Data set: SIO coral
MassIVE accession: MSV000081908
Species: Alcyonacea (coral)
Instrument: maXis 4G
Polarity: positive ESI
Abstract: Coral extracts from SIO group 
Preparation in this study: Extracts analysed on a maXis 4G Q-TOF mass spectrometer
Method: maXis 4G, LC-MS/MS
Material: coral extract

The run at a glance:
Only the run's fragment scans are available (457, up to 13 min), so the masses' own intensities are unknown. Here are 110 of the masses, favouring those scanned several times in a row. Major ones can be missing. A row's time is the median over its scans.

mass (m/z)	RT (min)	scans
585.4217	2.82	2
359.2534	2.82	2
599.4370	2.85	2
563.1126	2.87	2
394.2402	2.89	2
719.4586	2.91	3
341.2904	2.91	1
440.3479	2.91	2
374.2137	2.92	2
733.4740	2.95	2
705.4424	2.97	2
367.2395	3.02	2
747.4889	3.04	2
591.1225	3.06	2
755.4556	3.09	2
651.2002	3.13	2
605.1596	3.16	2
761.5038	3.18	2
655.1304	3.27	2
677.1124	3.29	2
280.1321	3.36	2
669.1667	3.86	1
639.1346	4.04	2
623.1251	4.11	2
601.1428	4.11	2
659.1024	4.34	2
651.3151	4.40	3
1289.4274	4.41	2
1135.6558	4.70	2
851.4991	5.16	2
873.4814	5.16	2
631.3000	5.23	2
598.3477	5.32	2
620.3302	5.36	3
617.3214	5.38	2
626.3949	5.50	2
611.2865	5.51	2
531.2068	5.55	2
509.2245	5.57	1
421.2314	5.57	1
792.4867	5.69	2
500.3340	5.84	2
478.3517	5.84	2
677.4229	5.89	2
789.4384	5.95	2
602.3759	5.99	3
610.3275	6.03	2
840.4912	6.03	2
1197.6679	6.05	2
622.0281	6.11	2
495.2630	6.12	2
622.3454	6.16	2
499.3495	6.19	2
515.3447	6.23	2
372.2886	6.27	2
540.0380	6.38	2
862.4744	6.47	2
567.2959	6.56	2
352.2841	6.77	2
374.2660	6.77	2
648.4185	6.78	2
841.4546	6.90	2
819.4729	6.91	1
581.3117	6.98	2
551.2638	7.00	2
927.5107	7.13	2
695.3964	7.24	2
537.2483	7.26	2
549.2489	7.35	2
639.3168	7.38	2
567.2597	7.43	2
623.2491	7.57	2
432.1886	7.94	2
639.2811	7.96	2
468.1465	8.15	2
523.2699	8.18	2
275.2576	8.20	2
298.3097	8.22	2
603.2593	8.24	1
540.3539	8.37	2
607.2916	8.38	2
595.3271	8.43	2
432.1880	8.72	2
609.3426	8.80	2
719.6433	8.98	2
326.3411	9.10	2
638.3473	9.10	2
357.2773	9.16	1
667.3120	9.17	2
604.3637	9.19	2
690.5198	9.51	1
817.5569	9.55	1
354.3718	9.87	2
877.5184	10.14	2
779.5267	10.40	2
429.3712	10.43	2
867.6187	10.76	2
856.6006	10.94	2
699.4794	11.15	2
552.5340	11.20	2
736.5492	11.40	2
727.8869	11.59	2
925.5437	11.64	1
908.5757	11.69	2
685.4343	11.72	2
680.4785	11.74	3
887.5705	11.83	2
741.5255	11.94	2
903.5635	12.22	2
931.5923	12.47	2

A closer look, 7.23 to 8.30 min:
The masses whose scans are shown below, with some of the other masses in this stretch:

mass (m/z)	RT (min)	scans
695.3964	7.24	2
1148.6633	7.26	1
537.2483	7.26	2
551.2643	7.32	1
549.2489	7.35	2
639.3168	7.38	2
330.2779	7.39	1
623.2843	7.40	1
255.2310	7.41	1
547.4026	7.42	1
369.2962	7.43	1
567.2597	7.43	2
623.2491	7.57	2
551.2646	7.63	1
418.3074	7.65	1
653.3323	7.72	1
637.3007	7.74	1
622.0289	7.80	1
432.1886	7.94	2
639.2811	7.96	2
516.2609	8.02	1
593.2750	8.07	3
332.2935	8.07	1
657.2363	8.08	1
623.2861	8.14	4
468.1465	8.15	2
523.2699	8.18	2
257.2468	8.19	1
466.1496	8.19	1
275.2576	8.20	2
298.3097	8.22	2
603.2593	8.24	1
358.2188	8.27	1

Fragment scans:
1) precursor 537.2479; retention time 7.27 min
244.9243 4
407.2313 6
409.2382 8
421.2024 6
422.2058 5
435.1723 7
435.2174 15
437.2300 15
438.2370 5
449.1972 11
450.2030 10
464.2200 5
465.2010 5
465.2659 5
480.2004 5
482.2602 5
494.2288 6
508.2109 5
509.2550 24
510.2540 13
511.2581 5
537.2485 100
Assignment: Ranked ion formulas (unconfirmed): C30H38N2O5P+, score 0.12; C32H33N4O4+, score 0.09.

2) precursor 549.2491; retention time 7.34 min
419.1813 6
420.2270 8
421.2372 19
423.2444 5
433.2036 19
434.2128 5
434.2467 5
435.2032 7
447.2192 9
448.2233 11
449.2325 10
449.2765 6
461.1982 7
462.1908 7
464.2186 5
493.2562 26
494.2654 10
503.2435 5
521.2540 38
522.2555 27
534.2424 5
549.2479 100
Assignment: Ion formula C33H33N4O4+; adduct and structure open. Another ion of the same compound would help confirm this.
Annotated peaks: 419.1813 = C24H25N3O4+• | 433.2036 = C30H27NO2+• | 434.2467 = C31H32NO+ | 447.2192 = C31H29NO2+• | 449.2325 = C29H29N4O+ | 462.1908 = C30H26N2O3+• | 493.2562 = C31H33N4O2+ loss of C2O2 | 503.2435 = C32H31N4O2+ loss of CH2O2 | 521.2540 = C32H33N4O3+ loss of CO | 549.2479 = C33H33N4O4+ (precursor)

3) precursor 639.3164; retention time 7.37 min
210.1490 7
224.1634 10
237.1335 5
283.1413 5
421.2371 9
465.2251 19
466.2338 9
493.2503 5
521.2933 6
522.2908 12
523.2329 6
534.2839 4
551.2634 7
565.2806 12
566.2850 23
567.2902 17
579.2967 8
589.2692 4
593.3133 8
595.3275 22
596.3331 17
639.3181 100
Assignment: Likely formula C37H42N4O6 ([M+H]+, ion C37H43N4O6+). Likely class: Tetrapyrroles and derivatives.
Annotated peaks: 210.1490 = C12H20NO2+ | 224.1634 = C13H22NO2+ | 283.1413 = C14H21NO5+• | 493.2503 = C35H31N3+• | 521.2933 = C35H39NO3+• | 523.2329 = C31H31N4O4+ | 534.2839 = C32H40NO6+ | 551.2634 = C33H35N4O4+ loss of C4H8O2 | 565.2806 = C34H37N4O4+ loss of C3H6O2 | 566.2850 = C34H38N4O4+• | 579.2967 = C35H39N4O4+ loss of C2H4O2 | 593.3133 = C36H41N4O4+ loss of CH2O2 | 595.3275 = C36H43N4O4+ loss of CO2 | 639.3181 = C37H43N4O6+ (precursor)
Chance of each structure for C37H42N4O6 [M+H]+: CCC1=C(C)C2=CC3=NC(=C(CC(=O)OC)C4=NC(=CC5=NC(=CC1=N2)C(C)=C5CC)C(C)=C4C(=O)OC)C(CCC(=O)OC)C3C (6%) | CCOC(=O)CCC1C2=NC(=CC3=NC(=CC4=NC(=CC5=NC(=C2CC(=O)OC)C(C(=O)O)=C5C)C(CC)=C4C)C(CC)=C3C)C1C (in silico) (4%) | not listed (90%)

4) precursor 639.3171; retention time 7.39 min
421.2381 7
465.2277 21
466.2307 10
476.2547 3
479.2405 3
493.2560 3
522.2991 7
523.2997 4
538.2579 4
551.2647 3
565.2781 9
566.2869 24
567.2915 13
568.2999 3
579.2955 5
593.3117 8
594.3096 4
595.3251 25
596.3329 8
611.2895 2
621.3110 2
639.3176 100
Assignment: Best ion formula, uncertain: C37H43N4O6+.
Annotated peaks: 522.2991 = C35H40NO3+ | 538.2579 = C34H36NO5+ | 551.2647 = C33H35N4O4+ loss of C4H8O2 | 565.2781 = C34H37N4O4+ loss of C3H6O2 | 566.2869 = C36H40NO5+ loss of CH3N3O | 568.2999 = C34H40N4O4+• | 579.2955 = C35H39N4O4+ loss of C2H4O2 | 593.3117 = C36H41N4O4+ loss of CH2O2 | 595.3251 = C36H43N4O4+ loss of CO2 | 639.3176 = C37H43N4O6+ (precursor)

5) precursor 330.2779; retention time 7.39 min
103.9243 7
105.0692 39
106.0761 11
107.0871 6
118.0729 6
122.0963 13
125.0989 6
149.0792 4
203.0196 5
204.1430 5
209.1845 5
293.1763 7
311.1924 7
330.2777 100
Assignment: Ion formula C22H36NO+; adduct and structure open.

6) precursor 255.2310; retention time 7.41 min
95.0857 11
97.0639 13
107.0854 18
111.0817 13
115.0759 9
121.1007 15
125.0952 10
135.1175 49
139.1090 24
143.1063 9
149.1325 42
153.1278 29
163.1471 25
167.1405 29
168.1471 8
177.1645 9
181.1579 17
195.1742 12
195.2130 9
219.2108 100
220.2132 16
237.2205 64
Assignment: Ion formula C16H31O2+; adduct and structure open.
Annotated peaks: 95.0857 = C7H11+ | 97.0639 = C6H9O+ | 107.0854 = C8H11+ | 115.0759 = C6H11O2+ | 121.1007 = C9H13+ | 125.0952 = C8H13O+ | 143.1063 = C8H15O2+ | 153.1278 = C10H17O+ | 181.1579 = C12H21O+ loss of C4H10O | 195.1742 = C13H23O+ loss of C3H8O | 219.2108 = C16H27+ loss of 2 H2O | 237.2205 = C16H29O+ loss of H2O

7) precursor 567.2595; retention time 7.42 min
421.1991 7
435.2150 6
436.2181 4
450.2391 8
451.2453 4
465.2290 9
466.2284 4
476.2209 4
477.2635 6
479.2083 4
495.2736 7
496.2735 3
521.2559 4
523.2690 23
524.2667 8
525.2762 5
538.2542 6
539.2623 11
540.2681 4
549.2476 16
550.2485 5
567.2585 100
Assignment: Likely formula C33H34N4O5 ([M+H]+, ion C33H35N4O5+). Likely class: Tetrapyrroles and derivatives.
Annotated peaks: 476.2209 = C32H30NO3+ loss of CH5N3O2 | 477.2635 = C31H33N4O+ loss of C2H2O4 | 495.2736 = C31H35N4O2+ loss of C2O3 | 521.2559 = C32H33N4O3+ loss of CH2O2 | 523.2690 = C32H35N4O3+ loss of CO2 | 538.2542 = C32H34N4O4+• | 539.2623 = C32H35N4O4+ loss of CO | 549.2476 = C33H33N4O4+ loss of H2O | 567.2585 = C33H35N4O5+ (precursor)

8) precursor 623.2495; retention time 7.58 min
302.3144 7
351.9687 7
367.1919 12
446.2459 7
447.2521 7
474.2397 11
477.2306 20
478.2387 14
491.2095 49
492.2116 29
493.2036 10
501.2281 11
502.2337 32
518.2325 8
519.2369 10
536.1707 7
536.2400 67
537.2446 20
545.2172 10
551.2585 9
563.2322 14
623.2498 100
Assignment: Best ion formula, uncertain: C35H35N4O7+.
Annotated peaks: 446.2459 = C32H32NO+ | 478.2387 = C32H32NO3+ | 491.2095 = C32H29NO4+• | 492.2116 = C27H30N3O6+ | 518.2325 = C34H32NO4+ | 536.1707 = C32H26NO7+ loss of C3H9N3 | 545.2172 = C33H29N4O4+ loss of C2H6O3 | 623.2498 = C35H35N4O7+ (precursor)
Chance of each structure for C35H34N4O7 [M+H]+: C=CC1=C(C)C2=NC1=CC1=NC(=CC3=NC4=C(C5=NC(=C2)C(C)C5CCC(=O)O)C(O)(C(=O)OC)OC(=O)C4=C3C)C(CC)=C1C (in silico) (12%) | not listed (88%)

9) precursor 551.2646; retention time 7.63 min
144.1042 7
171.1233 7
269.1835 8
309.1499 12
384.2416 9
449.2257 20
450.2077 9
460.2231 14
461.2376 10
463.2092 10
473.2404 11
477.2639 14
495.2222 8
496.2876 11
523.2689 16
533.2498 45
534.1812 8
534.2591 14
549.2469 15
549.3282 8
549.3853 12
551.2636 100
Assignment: Neutral losses: CO to 523.2689, C2H2O3 to 477.2639. Low-mass fragments fit 171.1233 C7H15N4O+.

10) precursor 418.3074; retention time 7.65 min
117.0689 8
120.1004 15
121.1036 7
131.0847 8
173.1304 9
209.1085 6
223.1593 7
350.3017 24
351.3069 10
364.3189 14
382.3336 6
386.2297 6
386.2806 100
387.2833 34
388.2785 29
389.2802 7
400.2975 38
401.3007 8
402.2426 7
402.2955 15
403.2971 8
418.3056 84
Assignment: Likely formula C23H44ClNO3 ([M+H]+, ion C23H45ClNO3+). Likely class: Fatty Acyls.
Annotated peaks: 117.0689 = C9H9+ | 131.0847 = C10H11+ | 209.1085 = C13H18Cl+ | 364.3189 = C23H42NO2+ | 386.2806 = C22H41ClNO2+ loss of CH4O | 400.2975 = C23H43ClNO2+ loss of H2O | 418.3056 = C23H45ClNO3+ (precursor)
Chance of each structure for C23H44ClNO3 [M+H]+: Columbamide H, CCCCCCCCC(Cl)CCCCC=CCCC(=O)N(C)C(CO)COC (10%) | not listed (90%)

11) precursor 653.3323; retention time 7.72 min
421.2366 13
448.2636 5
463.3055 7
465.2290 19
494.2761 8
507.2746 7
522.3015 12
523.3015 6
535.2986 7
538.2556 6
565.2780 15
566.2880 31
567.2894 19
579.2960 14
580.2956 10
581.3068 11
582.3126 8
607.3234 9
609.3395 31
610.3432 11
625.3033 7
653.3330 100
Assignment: Neutral losses: CO2 to 609.3395, C6H10O4 to 507.2746.

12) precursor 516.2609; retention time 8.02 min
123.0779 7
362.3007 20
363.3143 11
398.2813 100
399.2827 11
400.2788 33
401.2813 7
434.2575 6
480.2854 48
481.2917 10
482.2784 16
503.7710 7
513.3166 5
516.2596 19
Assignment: Likely formula C25H45Cl2NO4 ([M+Na]+, ion C25H45Cl2NNaO4+). Likely class: Fatty Acyls.
Annotated peaks: 123.0779 = C6H12NaO+ | 362.3007 = C21H41NNaO2+ | 398.2813 = C23H41ClNO2+ | 434.2575 = C23H42Cl2NO2+ loss of C2H3NaO2 | 480.2854 = C25H44ClNNaO4+ loss of HCl | 516.2596 = C25H45Cl2NNaO4+ (precursor)

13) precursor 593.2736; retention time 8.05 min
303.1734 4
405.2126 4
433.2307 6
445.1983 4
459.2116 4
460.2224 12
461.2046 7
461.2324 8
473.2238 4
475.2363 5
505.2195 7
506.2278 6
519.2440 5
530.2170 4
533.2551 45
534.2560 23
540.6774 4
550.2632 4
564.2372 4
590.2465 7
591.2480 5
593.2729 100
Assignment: Best ion formula, uncertain: C35H37N4O5+.
Annotated peaks: 303.1734 = C22H23O+ | 405.2126 = C20H29N4O5+ | 445.1983 = C28H29O5+ | 460.2224 = C27H30N3O4+ | 461.2046 = C27H29N2O5+ | 461.2324 = C30H29N4O+ | 475.2363 = C32H31N2O2+ | 505.2195 = C31H29N4O3+ loss of C4H8O2 | 506.2278 = C31H30N4O3+• | 533.2551 = C33H33N4O3+ loss of C2H4O2 | 593.2729 = C35H37N4O5+ (precursor)

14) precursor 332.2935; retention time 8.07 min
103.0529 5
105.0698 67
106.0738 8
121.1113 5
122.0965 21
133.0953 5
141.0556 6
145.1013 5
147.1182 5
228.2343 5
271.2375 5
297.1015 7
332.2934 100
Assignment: [M+H]+ of C22H37NO; probably phenylethylamide 331, CCCCCCCCCCCCCC(=O)NCCc1ccccc1 or a near isomer. This scan alone may not settle the call.
Annotated peaks: 105.0698 = C8H9+ | 122.0965 = C8H12N+ | 145.1013 = C11H13+ | 332.2934 = C22H38NO+ (precursor)
Chance of each structure for C22H37NO [M+H]+: phenylethylamide 331, CCCCCCCCCCCCCC(=O)NCCc1ccccc1 (42%) | not listed (58%)

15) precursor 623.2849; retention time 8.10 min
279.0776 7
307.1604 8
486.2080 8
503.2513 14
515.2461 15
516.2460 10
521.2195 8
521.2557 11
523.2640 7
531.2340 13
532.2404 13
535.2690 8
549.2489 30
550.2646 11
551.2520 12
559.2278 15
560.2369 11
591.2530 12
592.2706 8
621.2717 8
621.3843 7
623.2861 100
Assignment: Best ion formula, uncertain: C36H39N4O6+. Likely class: Tetrapyrroles and derivatives.
Annotated peaks: 307.1604 = C11H23N4O6+ | 503.2513 = C30H35N2O5+ | 515.2461 = C35H33NO3+• | 516.2460 = C30H34N3O5+ | 521.2195 = C31H29N4O4+ | 521.2557 = C32H33N4O3+ | 531.2340 = C30H33N3O6+• | 532.2404 = C30H34N3O6+ loss of C6H5N | 535.2690 = C33H35N4O3+ loss of C3H4O3 | 549.2489 = C33H33N4O4+ loss of C3H6O2 | 551.2520 = C34H35N2O5+ loss of C2H4N2O | 623.2861 = C36H39N4O6+ (precursor)
Chance of each structure for C36H38N4O6 [M+H]+: COC(=O)CCC1=C(C)C2=NC1=CC1=NC(=CC3=NC(=Cc4[nH]c(c(=C(C)O)c4C)=C2)C(C(C)=O)=C3C)C(C)=C1CCC(=O)OC (14%) | COC(=O)CCC1=C(C)c2cc3nc(cc4[nH]c(cc5[nH]c(cc1n2)c(CCC(=O)OC)c5C)c(CC=O)c4C)C(CC=O)=C3C (5%) | COC(=O)CCc1c(C)c2cc3nc(cc4nc(cc5[nH]c(cc1[nH]2)c(CCC(=O)OC)c5C)C(CC=O)=C4C)C(CC=O)=C3C (5%) | COC(=O)CCC1=C(C)c2cc3[nH]c(cc4nc(cc5[nH]c(cc1n2)c(CCC(=O)OC)c5C)C(C(C)=O)=C4C)c(C(C)=O)c3C (5%) | COC(=O)CCC1=C(C)c2cc3nc(cc4[nH]c(cc5[nH]c(cc1n2)c(CCC(=O)OC)c5C)c(C(C)=O)c4C)C(C(C)=O)=C3C (3%) | not listed (68%)

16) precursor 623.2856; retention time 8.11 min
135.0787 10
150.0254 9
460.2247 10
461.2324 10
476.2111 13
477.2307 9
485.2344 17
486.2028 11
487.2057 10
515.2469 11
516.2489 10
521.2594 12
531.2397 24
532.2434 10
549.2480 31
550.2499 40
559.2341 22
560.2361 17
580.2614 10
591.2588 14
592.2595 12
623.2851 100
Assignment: Best ion formula, uncertain: C36H39N4O6+. Likely class: Tetrapyrroles and derivatives.
Annotated peaks: 135.0787 = C7H9N3+• | 460.2247 = C32H30NO2+ | 461.2324 = C30H29N4O+ | 476.2111 = C34H26N3+ | 477.2307 = C35H29N2+ | 531.2397 = C33H31N4O3+ loss of C3H8O3 | 549.2480 = C33H33N4O4+ loss of C3H6O2 | 559.2341 = C34H31N4O4+ | 591.2588 = C35H35N4O5+ loss of CH4O | 623.2851 = C36H39N4O6+ (precursor)
Chance of each structure for C36H38N4O6 [M+H]+: COC(=O)CCC1=C(C)C2=NC1=CC1=NC(=CC3=NC(=Cc4[nH]c(c(=C(C)O)c4C)=C2)C(C(C)=O)=C3C)C(C)=C1CCC(=O)OC (4%) | COC(=O)CCC1=C(C)c2cc3nc(cc4[nH]c(cc5[nH]c(cc1n2)c(CCC(=O)OC)c5C)c(CC=O)c4C)C(CC=O)=C3C (4%) | COC(=O)CCc1c(C)c2cc3nc(cc4nc(cc5[nH]c(cc1[nH]2)c(CCC(=O)OC)c5C)C(CC=O)=C4C)C(CC=O)=C3C (4%) | COC(=O)CCC1=C(C)c2cc3[nH]c(cc4[nH]c(cc5nc(cc1n2)C(CCC(=O)OC)=C5C)c(C1CO1)c4C)c(C1CO1)c3C (4%) | COC(=O)CCC1=C(C)c2cc3[nH]c(cc4nc(cc5[nH]c(cc1n2)c(CCC(=O)OC)c5C)C(C1CO1)=C4C)c(C1CO1)c3C (3%) | not listed (81%)

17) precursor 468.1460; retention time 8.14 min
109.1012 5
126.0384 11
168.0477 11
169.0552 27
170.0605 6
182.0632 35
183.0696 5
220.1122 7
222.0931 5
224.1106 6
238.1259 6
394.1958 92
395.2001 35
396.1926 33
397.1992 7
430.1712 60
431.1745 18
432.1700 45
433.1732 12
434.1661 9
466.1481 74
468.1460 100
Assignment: Neutral losses: HCl to 432.1700. Low-mass fragments fit 109.1012 C8H13+.

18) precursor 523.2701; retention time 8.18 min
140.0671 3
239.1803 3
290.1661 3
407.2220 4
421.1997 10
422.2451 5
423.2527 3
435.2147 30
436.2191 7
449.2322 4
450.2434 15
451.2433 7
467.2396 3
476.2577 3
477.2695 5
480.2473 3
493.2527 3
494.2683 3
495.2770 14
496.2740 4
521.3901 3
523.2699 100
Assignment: Likely formula C32H34N4O3 ([M+H]+, ion C32H35N4O3+). Likely class: Tetrapyrroles and derivatives.
Annotated peaks: 407.2220 = C27H27N4+ | 421.1997 = C27H25N4O+ | 423.2527 = C28H31N4+ | 435.2147 = C28H27N4O+ loss of C4H8O2 | 449.2322 = C29H29N4O+ loss of C3H6O2 | 450.2434 = C31H32NO2+ loss of CH3N3O | 523.2699 = C32H35N4O3+ (precursor)

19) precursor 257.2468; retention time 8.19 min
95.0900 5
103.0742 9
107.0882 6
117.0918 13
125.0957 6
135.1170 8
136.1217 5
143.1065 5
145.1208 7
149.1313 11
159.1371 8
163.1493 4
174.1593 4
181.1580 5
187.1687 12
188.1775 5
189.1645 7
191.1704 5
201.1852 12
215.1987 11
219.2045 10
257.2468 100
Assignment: Likely formula C16H32O2 ([M+H]+, ion C16H33O2+).

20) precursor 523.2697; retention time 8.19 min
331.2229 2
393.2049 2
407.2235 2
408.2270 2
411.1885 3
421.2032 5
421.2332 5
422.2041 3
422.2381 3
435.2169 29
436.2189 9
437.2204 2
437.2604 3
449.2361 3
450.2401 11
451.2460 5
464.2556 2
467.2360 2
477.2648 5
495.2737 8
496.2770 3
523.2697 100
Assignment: Likely formula C32H34N4O3 ([M+H]+, ion C32H35N4O3+).
Annotated peaks: 393.2049 = C26H25N4+ | 408.2270 = C24H30N3O3+ | 421.2332 = C25H31N3O3+• | 435.2169 = C28H27N4O+ loss of C4H8O2 | 450.2401 = C31H32NO2+ loss of CH3N3O | 477.2648 = C31H33N4O+ loss of CH2O2 | 495.2737 = C31H35N4O2+ loss of CO | 523.2697 = C32H35N4O3+ (precursor)

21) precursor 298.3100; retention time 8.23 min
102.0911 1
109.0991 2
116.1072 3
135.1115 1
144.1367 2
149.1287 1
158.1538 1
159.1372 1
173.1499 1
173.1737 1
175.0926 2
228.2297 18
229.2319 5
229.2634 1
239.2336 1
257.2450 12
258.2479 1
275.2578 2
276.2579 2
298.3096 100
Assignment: Ion formula C19H40NO+; adduct and structure open. This scan alone may not settle the call.

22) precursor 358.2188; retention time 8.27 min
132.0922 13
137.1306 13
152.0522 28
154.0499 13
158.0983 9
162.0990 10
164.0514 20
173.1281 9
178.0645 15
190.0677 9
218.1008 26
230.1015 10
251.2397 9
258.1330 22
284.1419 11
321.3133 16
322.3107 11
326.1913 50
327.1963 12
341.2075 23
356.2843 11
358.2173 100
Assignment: Neutral losses: CH4O to 326.1913. Low-mass fragments fit 154.0499 C7H8NO3+.

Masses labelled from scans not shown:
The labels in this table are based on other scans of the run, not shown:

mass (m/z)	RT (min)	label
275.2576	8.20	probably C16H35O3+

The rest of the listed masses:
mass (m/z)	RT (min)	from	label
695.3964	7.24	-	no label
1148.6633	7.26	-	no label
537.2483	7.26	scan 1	no label
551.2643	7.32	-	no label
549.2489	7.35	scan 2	probably C33H33N4O4+
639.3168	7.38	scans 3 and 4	probably C37H42N4O6 [M+H]+
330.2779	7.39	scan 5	probably C22H36NO+
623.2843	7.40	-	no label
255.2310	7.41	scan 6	C16H31O2+
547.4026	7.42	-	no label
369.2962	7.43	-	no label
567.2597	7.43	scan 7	probably C33H34N4O5 [M+H]+
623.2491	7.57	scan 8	tentatively C35H35N4O7+
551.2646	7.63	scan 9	no label
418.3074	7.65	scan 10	probably C23H44ClNO3 [M+H]+
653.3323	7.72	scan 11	no label
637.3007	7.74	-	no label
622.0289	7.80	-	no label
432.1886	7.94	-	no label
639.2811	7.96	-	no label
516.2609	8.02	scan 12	probably C25H45Cl2NO4 [M+Na]+
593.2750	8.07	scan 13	tentatively C35H37N4O5+
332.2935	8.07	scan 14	likely phenylethylamide 331 or an isomer, C22H37NO [M+H]+
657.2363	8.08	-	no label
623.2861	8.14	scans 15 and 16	tentatively C36H39N4O6+
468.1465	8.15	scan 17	no label
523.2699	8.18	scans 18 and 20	probably C32H34N4O3 [M+H]+
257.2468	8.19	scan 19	probably C16H32O2 [M+H]+
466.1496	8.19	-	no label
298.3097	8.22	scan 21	probably C19H40NO+
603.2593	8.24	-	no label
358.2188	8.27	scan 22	no label